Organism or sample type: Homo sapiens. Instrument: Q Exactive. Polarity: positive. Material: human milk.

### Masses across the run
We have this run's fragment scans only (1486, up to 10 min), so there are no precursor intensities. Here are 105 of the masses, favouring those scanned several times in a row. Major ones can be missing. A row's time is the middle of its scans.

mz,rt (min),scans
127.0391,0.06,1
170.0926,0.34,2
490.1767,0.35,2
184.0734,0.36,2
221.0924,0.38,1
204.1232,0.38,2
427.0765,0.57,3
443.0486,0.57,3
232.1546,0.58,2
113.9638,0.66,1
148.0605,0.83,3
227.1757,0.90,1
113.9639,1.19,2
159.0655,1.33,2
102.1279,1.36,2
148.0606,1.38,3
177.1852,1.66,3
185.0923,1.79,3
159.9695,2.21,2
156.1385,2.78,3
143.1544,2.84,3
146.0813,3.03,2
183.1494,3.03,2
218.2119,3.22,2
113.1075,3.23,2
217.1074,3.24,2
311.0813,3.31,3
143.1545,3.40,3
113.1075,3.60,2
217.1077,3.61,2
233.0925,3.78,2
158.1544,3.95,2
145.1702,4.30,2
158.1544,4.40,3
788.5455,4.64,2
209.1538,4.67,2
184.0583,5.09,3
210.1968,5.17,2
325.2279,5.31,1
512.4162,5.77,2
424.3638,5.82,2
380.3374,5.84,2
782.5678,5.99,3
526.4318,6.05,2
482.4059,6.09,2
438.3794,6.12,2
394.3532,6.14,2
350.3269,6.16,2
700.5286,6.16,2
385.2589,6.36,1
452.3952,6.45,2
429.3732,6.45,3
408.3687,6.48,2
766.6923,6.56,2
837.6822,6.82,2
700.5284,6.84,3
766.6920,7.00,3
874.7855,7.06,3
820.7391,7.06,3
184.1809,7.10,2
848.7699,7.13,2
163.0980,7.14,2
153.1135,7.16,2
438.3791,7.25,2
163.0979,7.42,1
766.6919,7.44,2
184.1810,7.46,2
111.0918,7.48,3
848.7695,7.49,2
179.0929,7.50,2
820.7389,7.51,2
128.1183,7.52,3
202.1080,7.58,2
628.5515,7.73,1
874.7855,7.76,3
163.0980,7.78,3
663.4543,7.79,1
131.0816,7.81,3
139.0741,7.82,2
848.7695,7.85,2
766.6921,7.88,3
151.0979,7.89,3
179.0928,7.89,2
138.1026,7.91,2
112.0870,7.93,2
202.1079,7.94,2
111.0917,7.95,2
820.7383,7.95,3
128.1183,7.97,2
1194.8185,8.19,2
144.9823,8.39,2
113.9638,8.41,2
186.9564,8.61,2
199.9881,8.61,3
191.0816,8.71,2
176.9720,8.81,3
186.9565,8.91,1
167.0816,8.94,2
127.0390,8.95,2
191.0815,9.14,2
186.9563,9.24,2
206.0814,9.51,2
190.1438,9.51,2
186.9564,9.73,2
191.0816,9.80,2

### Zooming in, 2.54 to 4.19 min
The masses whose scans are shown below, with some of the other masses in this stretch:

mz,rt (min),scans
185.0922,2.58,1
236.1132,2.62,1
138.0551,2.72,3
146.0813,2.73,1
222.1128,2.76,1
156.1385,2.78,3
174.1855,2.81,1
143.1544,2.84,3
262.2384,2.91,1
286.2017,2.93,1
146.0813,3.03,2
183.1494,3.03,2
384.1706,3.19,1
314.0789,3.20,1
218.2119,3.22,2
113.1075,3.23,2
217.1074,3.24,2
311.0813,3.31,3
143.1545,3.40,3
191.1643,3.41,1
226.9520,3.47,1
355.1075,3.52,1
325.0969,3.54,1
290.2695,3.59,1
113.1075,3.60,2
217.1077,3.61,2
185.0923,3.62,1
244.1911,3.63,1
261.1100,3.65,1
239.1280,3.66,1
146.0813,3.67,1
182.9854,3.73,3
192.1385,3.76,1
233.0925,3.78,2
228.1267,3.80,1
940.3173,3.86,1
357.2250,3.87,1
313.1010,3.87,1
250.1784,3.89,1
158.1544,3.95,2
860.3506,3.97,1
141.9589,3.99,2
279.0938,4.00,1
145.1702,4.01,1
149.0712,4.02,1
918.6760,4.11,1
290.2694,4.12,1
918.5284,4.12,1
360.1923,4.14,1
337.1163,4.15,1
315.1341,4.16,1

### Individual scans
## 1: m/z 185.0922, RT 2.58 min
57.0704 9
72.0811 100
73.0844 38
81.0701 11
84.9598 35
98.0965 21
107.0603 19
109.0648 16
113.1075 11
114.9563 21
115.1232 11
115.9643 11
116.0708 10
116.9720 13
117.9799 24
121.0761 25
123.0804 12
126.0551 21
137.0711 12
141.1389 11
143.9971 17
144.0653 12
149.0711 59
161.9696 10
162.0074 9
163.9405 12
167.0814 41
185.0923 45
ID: Composition C8H13N2O3+; not identified further. Estimated probability 1.00.
Fragment ions: 57.0704 C4H9+; 72.0811 C4H10N+; 81.0701 C6H9+; 98.0965 C6H12N+ loss of C2HNO3; 107.0603 C6H7N2+ loss of C2H6O3; 109.0648 C7H9O+ loss of CH4N2O2; 113.1075 C6H13N2+ loss of C2O3; 116.0708 C5H10NO2+ loss of C3H3NO; 121.0761 C7H9N2+ loss of CH2O2 + H2O; 126.0551 C6H8NO2+ loss of C2H5NO; 137.0711 C7H9N2O+ loss of CH4O2; 144.0653 C6H10NO3+ loss of C2H3N; 149.0711 C8H9N2O+ loss of 2 H2O; 167.0814 C8H11N2O2+ loss of H2O; 185.0923 C8H13N2O3+ (precursor)
Chance of each structure for C8H12N2O3 [M+H]+: 0.14 4-pyrazin-2-ylbutane-1,2,3-triol, OCC(O)C(O)Cc1cnccn1; 0.86 something else

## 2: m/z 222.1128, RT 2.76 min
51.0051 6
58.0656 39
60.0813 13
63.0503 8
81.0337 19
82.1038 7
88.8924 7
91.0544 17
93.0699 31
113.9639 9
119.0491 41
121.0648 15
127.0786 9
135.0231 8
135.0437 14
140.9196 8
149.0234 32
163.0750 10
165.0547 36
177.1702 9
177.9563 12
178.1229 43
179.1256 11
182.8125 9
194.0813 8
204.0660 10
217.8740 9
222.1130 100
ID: Composition C12H16NO3+; not identified further. Estimated probability 0.99.
Fragment ions: 58.0656 C3H8N+; 60.0813 C3H10N+; 81.0337 C5H5O+; 91.0544 C7H7+; 93.0699 C7H9+; 119.0491 C8H7O+; 121.0648 C8H9O+; 135.0437 C8H7O2+ loss of C4H9NO; 149.0234 C8H5O3+ loss of C4H11N; 163.0750 C10H11O2+ loss of C2H5NO; 165.0547 C9H9O3+ loss of C3H7N; 178.1229 C11H16NO+ loss of CO2; 194.0813 C10H12NO3+ loss of C2H4; 222.1130 C12H16NO3+ (precursor)

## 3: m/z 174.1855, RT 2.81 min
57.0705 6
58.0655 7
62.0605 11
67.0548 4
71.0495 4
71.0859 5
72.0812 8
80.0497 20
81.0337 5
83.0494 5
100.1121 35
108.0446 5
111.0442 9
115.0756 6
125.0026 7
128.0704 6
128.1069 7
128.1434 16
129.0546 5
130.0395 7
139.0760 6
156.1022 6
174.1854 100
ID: Likely formula C10H23NO ([M+H]+, ion C10H24NO+). Estimated probability 0.90.
Fragment ions: 57.0705 C4H9+; 58.0655 C3H8N+; 62.0605 C2H8NO+; 67.0548 C5H7+; 71.0495 C4H7O+; 71.0859 C5H11+; 72.0812 C4H10N+; 100.1121 C6H14N+ loss of C4H10O; 128.1434 C8H18N+ loss of C2H6O; 174.1854 C10H24NO+ (precursor)

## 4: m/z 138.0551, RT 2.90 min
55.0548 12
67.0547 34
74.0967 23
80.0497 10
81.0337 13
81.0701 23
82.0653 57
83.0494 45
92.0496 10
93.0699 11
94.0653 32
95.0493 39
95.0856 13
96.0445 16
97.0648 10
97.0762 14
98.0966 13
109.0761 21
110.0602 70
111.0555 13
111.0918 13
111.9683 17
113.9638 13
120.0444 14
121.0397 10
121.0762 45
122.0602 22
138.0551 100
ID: Composition C7H8NO2+; not identified further. Estimated probability 0.99.
Fragment ions: 55.0548 C4H7+ loss of C3HNO2; 67.0547 C5H7+ loss of C2HNO2; 80.0497 C5H6N+ loss of C2H2O2; 81.0337 C5H5O+ loss of C2H3NO; 82.0653 C5H8N+ loss of C2O2; 83.0494 C5H7O+ loss of C2HNO; 92.0496 C6H6N+ loss of CH2O2; 94.0653 C6H8N+ loss of CO2; 95.0493 C6H7O+ loss of HNCO; 96.0445 C5H6NO+ loss of C2H2O; 110.0602 C6H8NO+ loss of CO; 120.0444 C7H6NO+ loss of H2O; 138.0551 C7H8NO2+ (precursor)

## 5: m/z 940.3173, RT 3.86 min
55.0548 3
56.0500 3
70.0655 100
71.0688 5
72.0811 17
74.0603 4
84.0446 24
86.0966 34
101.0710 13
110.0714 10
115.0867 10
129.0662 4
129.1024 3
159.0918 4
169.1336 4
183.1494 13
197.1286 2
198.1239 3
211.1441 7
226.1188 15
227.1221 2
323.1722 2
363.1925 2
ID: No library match. No formula scored well. Small ions: 115.0867 C5H11N2O+, 110.0714 C5H8N3+, 101.0710 C4H9N2O+, 86.0966 C5H12N+, 84.0446 C4H6NO+, 72.0811 C4H10N+, 70.0655 C4H8N+. Often a marker: 86.0966 (leucine or isoleucine immonium), 84.0446 (glutamate or glutamine fragment), 70.0655 (proline immonium); isomers are possible.

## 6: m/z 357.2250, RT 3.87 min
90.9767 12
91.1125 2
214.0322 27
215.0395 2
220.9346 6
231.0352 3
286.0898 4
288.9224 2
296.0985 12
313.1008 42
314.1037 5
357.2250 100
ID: Ion formula probably C17H34NaO6+. Another ion of the same compound would help confirm this.

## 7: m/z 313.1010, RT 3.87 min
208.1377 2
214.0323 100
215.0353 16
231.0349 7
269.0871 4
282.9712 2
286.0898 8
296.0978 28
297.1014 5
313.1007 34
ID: Ion formula probably C17H17N2O2S+. Estimated probability 0.67.
Fragment ions: 214.0323 C12H8NOS+ loss of C5H9NO; 286.0898 C16H16NO2S+ loss of HCN; 296.0978 C17H16N2OS+•; 313.1007 C17H17N2O2S+ (precursor)

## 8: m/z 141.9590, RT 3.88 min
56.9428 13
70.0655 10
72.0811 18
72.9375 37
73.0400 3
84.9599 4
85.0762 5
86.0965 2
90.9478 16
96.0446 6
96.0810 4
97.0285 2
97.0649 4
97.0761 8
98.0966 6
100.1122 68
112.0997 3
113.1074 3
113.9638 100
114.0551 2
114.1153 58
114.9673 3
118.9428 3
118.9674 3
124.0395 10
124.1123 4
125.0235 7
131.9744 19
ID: Reads as inorganic or metal-containing ion. Estimated probability 0.80.

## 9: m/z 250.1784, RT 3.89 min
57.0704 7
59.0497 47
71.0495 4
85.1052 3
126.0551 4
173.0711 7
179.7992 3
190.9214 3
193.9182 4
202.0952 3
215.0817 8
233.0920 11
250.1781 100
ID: Ion formula probably C13H25NNaO2+. Another ion of the same compound would help confirm this. Estimated probability 0.88.
Fragment ions: 57.0704 C4H9+; 59.0497 C3H7O+; 71.0495 C4H7O+; 250.1781 C13H25NNaO2+ (precursor)

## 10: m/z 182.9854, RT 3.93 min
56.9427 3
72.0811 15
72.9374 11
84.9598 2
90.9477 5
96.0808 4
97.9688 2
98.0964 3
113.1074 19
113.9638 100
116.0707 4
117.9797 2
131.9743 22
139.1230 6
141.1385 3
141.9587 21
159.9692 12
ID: Reads as inorganic or metal-containing ion. Estimated probability 0.80.

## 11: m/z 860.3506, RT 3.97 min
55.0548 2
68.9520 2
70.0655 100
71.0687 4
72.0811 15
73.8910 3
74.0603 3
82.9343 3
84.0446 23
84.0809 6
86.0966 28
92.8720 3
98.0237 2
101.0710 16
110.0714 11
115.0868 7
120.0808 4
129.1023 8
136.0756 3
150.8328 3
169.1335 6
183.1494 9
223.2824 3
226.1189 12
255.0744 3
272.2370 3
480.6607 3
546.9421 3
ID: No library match. No formula scored well. Small ions: 169.1335 C9H17N2O+, 129.1023 C6H13N2O+, 115.0868 C5H11N2O+, 110.0714 C5H8N3+, 101.0710 C4H9N2O+, 86.0966 C5H12N+, 84.0809 C5H10N+, 84.0446 C4H6NO+, 72.0811 C4H10N+, 70.0655 C4H8N+. Often a marker: 86.0966 (leucine or isoleucine immonium), 84.0446 (glutamate or glutamine fragment), 70.0655 (proline immonium); isomers are possible.

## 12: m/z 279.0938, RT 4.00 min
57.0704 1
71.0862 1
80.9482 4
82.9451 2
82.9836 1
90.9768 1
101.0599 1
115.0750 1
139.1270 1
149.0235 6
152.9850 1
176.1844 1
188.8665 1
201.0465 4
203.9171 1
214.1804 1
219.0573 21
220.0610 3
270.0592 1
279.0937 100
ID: Ion formula probably C18H16OP+.

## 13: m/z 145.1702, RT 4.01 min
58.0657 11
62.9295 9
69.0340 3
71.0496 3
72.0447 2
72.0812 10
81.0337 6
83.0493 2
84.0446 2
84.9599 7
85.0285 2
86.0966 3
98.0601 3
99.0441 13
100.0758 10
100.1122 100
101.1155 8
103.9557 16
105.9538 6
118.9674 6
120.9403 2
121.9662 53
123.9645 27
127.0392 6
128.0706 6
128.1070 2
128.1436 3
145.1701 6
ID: Likely formula C8H20N2 ([M+H]+, ion C8H21N2+). Estimated probability 0.89. Class: Organonitrogen compounds.
Fragment ions: 58.0657 C3H8N+ loss of C5H13N; 72.0812 C4H10N+ loss of C4H11N; 100.1122 C6H14N+ loss of C2H7N; 145.1701 C8H21N2+ (precursor)
Chance of each structure for C8H20N2 [M+H]+: 0.32 N,N'-diethylbutane-1,4-diamine, CCNCCCCNCC; 0.68 something else

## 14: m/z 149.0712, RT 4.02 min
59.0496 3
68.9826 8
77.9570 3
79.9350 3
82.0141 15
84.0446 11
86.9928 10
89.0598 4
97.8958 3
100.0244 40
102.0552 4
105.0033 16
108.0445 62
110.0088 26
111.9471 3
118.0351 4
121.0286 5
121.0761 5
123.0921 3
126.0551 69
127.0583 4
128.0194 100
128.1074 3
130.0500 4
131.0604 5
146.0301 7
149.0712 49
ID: Ion formula probably C8H9N2O+. Much of the strong signal is not assigned to this ion.

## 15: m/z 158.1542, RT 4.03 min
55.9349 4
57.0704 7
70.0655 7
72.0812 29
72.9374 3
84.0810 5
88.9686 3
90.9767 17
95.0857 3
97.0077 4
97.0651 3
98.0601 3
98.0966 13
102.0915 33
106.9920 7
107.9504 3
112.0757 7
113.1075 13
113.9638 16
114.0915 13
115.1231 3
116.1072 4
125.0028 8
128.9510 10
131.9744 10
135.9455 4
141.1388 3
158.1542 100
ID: Likely formula C9H19NO ([M+H]+, ion C9H20NO+). Estimated probability 0.88.
Fragment ions: 57.0704 C4H9+; 70.0655 C4H8N+ loss of C5H12O; 72.0812 C4H10N+ loss of C5H10O; 84.0810 C5H10N+ loss of C4H10O; 95.0857 C7H11+; 98.0966 C6H12N+ loss of C3H8O; 102.0915 C5H12NO+ loss of C4H8; 114.0915 C6H12NO+ loss of C3H8; 116.1072 C6H14NO+ loss of C3H6; 158.1542 C9H20NO+ (precursor)
Chance of each structure for C9H19NO [M+H]+: 0.11 N-(2-methylpropyl)pentanamide, CCCCC(=O)NCC(C)C; 0.08 3-methyl-N-(2-methylpropyl)butanamide, CC(C)CNC(=O)CC(C)C; 0.04 N,N-dibutylformamide, CCCCN(C=O)CCCC; 0.77 something else

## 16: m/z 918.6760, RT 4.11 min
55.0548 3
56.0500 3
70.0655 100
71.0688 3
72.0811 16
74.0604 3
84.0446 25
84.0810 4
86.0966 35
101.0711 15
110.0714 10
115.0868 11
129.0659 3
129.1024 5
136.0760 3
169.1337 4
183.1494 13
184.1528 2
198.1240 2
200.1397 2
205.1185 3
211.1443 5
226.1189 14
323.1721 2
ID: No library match. No formula scored well. Small ions: 115.0868 C5H11N2O+, 110.0714 C5H8N3+, 101.0711 C4H9N2O+, 86.0966 C5H12N+, 84.0446 C4H6NO+, 72.0811 C4H10N+, 70.0655 C4H8N+. Often a marker: 86.0966 (leucine or isoleucine immonium), 84.0446 (glutamate or glutamine fragment), 70.0655 (proline immonium); isomers are possible.

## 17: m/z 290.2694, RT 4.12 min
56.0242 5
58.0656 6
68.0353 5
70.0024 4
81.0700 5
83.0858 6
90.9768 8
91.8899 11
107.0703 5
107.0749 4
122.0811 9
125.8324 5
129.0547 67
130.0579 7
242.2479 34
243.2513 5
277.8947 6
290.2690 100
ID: Ion formula probably C16H36NO3+.

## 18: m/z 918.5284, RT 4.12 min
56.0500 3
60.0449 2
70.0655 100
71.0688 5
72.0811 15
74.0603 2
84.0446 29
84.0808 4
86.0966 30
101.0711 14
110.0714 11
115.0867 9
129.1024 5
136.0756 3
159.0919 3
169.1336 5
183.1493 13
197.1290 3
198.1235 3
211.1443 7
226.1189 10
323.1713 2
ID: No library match. No formula scored well. Small ions: 115.0867 C5H11N2O+, 110.0714 C5H8N3+, 101.0711 C4H9N2O+, 86.0966 C5H12N+, 84.0446 C4H6NO+, 72.0811 C4H10N+, 70.0655 C4H8N+. Often a marker: 86.0966 (leucine or isoleucine immonium), 84.0446 (glutamate or glutamine fragment), 70.0655 (proline immonium); isomers are possible.

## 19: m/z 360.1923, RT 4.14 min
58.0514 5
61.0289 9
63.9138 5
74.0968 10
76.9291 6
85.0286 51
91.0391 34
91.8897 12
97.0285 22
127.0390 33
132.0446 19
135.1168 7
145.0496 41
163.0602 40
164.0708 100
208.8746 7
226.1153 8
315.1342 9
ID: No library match. Formula candidates: C19H26N3O4+ 0.85. If right, neutral C19H25N3O4, [M+H]+. Under C19H26N3O4+: fragment formulas: 315.1342 C17H19N2O4+, 164.0708 C9H10NO2+, 145.0496 C6H9O4+, 135.1168 C10H15+, 132.0446 C8H6NO+, 127.0390 C6H7O3+, 97.0285 C5H5O2+, 91.0391 C3H7O3+, 85.0286 C4H5O2+, 74.0968 C4H12N+, 61.0289 C2H5O2+.

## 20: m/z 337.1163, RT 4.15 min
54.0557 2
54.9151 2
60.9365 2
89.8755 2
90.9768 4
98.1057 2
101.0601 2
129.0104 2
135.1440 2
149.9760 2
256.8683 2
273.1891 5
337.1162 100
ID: Ion formula probably C17H18N2NaO4+. Another ion of the same compound would help confirm this.

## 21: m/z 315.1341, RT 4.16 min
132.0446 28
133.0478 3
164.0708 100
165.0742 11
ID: [M+H]+ of C17H18N2O4, probably COC(=O)Nc1ccc(Cc2ccc(NC(=O)OC)cc2)cc1. Estimated probability 0.74. Class: Benzene and substituted derivatives.
Fragment ions: 132.0446 C8H6NO+; 164.0708 C9H10NO2+ (piece *Cc1ccc(NC(=O)OC)cc1)
Chance of each structure for C17H18N2O4 [M+H]+: 0.74 COC(=O)Nc1ccc(Cc2ccc(NC(=O)OC)cc2)cc1; 0.26 something else

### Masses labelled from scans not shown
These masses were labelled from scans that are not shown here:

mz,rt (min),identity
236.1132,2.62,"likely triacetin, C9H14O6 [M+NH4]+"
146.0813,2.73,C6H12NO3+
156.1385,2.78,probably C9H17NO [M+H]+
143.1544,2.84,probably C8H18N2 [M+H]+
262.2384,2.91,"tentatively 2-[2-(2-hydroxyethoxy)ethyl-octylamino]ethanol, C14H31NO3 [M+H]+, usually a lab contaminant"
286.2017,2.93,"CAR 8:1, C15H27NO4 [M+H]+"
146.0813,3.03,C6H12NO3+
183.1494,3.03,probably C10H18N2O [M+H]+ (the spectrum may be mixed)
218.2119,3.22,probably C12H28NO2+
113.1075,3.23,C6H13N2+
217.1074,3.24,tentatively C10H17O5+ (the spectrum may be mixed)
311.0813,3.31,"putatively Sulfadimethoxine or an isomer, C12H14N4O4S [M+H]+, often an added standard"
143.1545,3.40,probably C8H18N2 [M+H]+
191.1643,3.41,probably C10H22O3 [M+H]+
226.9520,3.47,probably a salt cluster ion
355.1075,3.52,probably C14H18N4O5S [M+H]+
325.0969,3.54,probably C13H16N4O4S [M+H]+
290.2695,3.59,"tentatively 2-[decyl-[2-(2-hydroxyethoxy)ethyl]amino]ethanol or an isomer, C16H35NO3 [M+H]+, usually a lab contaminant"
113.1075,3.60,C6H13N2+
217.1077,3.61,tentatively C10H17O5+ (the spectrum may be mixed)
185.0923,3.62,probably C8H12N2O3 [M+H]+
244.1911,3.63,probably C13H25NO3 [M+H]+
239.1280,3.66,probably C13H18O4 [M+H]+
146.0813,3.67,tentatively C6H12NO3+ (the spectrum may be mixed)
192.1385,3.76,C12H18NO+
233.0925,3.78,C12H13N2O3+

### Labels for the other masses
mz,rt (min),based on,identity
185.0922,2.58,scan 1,C8H13N2O3+
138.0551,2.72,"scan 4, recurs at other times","C7H8NO2+ (perhaps background, or a peak's tail)"
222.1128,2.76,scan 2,C12H16NO3+
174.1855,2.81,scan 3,probably C10H23NO [M+H]+
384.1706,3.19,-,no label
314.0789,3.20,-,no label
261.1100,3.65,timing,probably [M+Na]+ of the molecule that gives 239.1280 (C13H18O4)
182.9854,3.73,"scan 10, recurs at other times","probably an inorganic or metal-containing ion (perhaps background, or a peak's tail)"
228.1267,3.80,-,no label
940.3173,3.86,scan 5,no label
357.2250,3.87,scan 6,tentatively C17H34NaO6+
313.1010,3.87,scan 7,tentatively C17H17N2O2S+
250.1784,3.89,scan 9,tentatively C13H25NNaO2+
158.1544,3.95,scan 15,probably C9H19NO [M+H]+
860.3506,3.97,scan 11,no label
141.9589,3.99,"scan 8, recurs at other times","probably an inorganic or metal-containing ion (perhaps background, or a peak's tail)"
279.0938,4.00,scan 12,tentatively C18H16OP+
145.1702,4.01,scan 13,probably C8H20N2 [M+H]+
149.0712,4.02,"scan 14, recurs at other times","tentatively C8H9N2O+ (the spectrum may be mixed) (perhaps background, or a peak's tail)"
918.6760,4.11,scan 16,no label
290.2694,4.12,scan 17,tentatively C16H36NO3+
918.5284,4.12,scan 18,no label
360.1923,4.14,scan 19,no label
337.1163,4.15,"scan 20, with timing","probably [M+Na]+ of the molecule that gives 315.1341 (likely COC(=O)Nc1ccc(Cc2ccc(NC(=O)OC)cc2)cc1), usually a lab contaminant"
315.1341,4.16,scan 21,"likely COC(=O)Nc1ccc(Cc2ccc(NC(=O)OC)cc2)cc1, C17H18N2O4 [M+H]+, usually a lab contaminant"

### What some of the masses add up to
- At 3.66 min, 2 masses probably come from one molecule, C13H18O4: 239.1280 [M+H]+ and 261.1100 [M+Na]+.
- At 4.16 min, 2 masses probably come from one molecule, likely COC(=O)Nc1ccc(Cc2ccc(NC(=O)OC)cc2)cc1 (C17H18N2O4), usually a lab contaminant: 315.1341 [M+H]+ and 337.1163 [M+Na]+.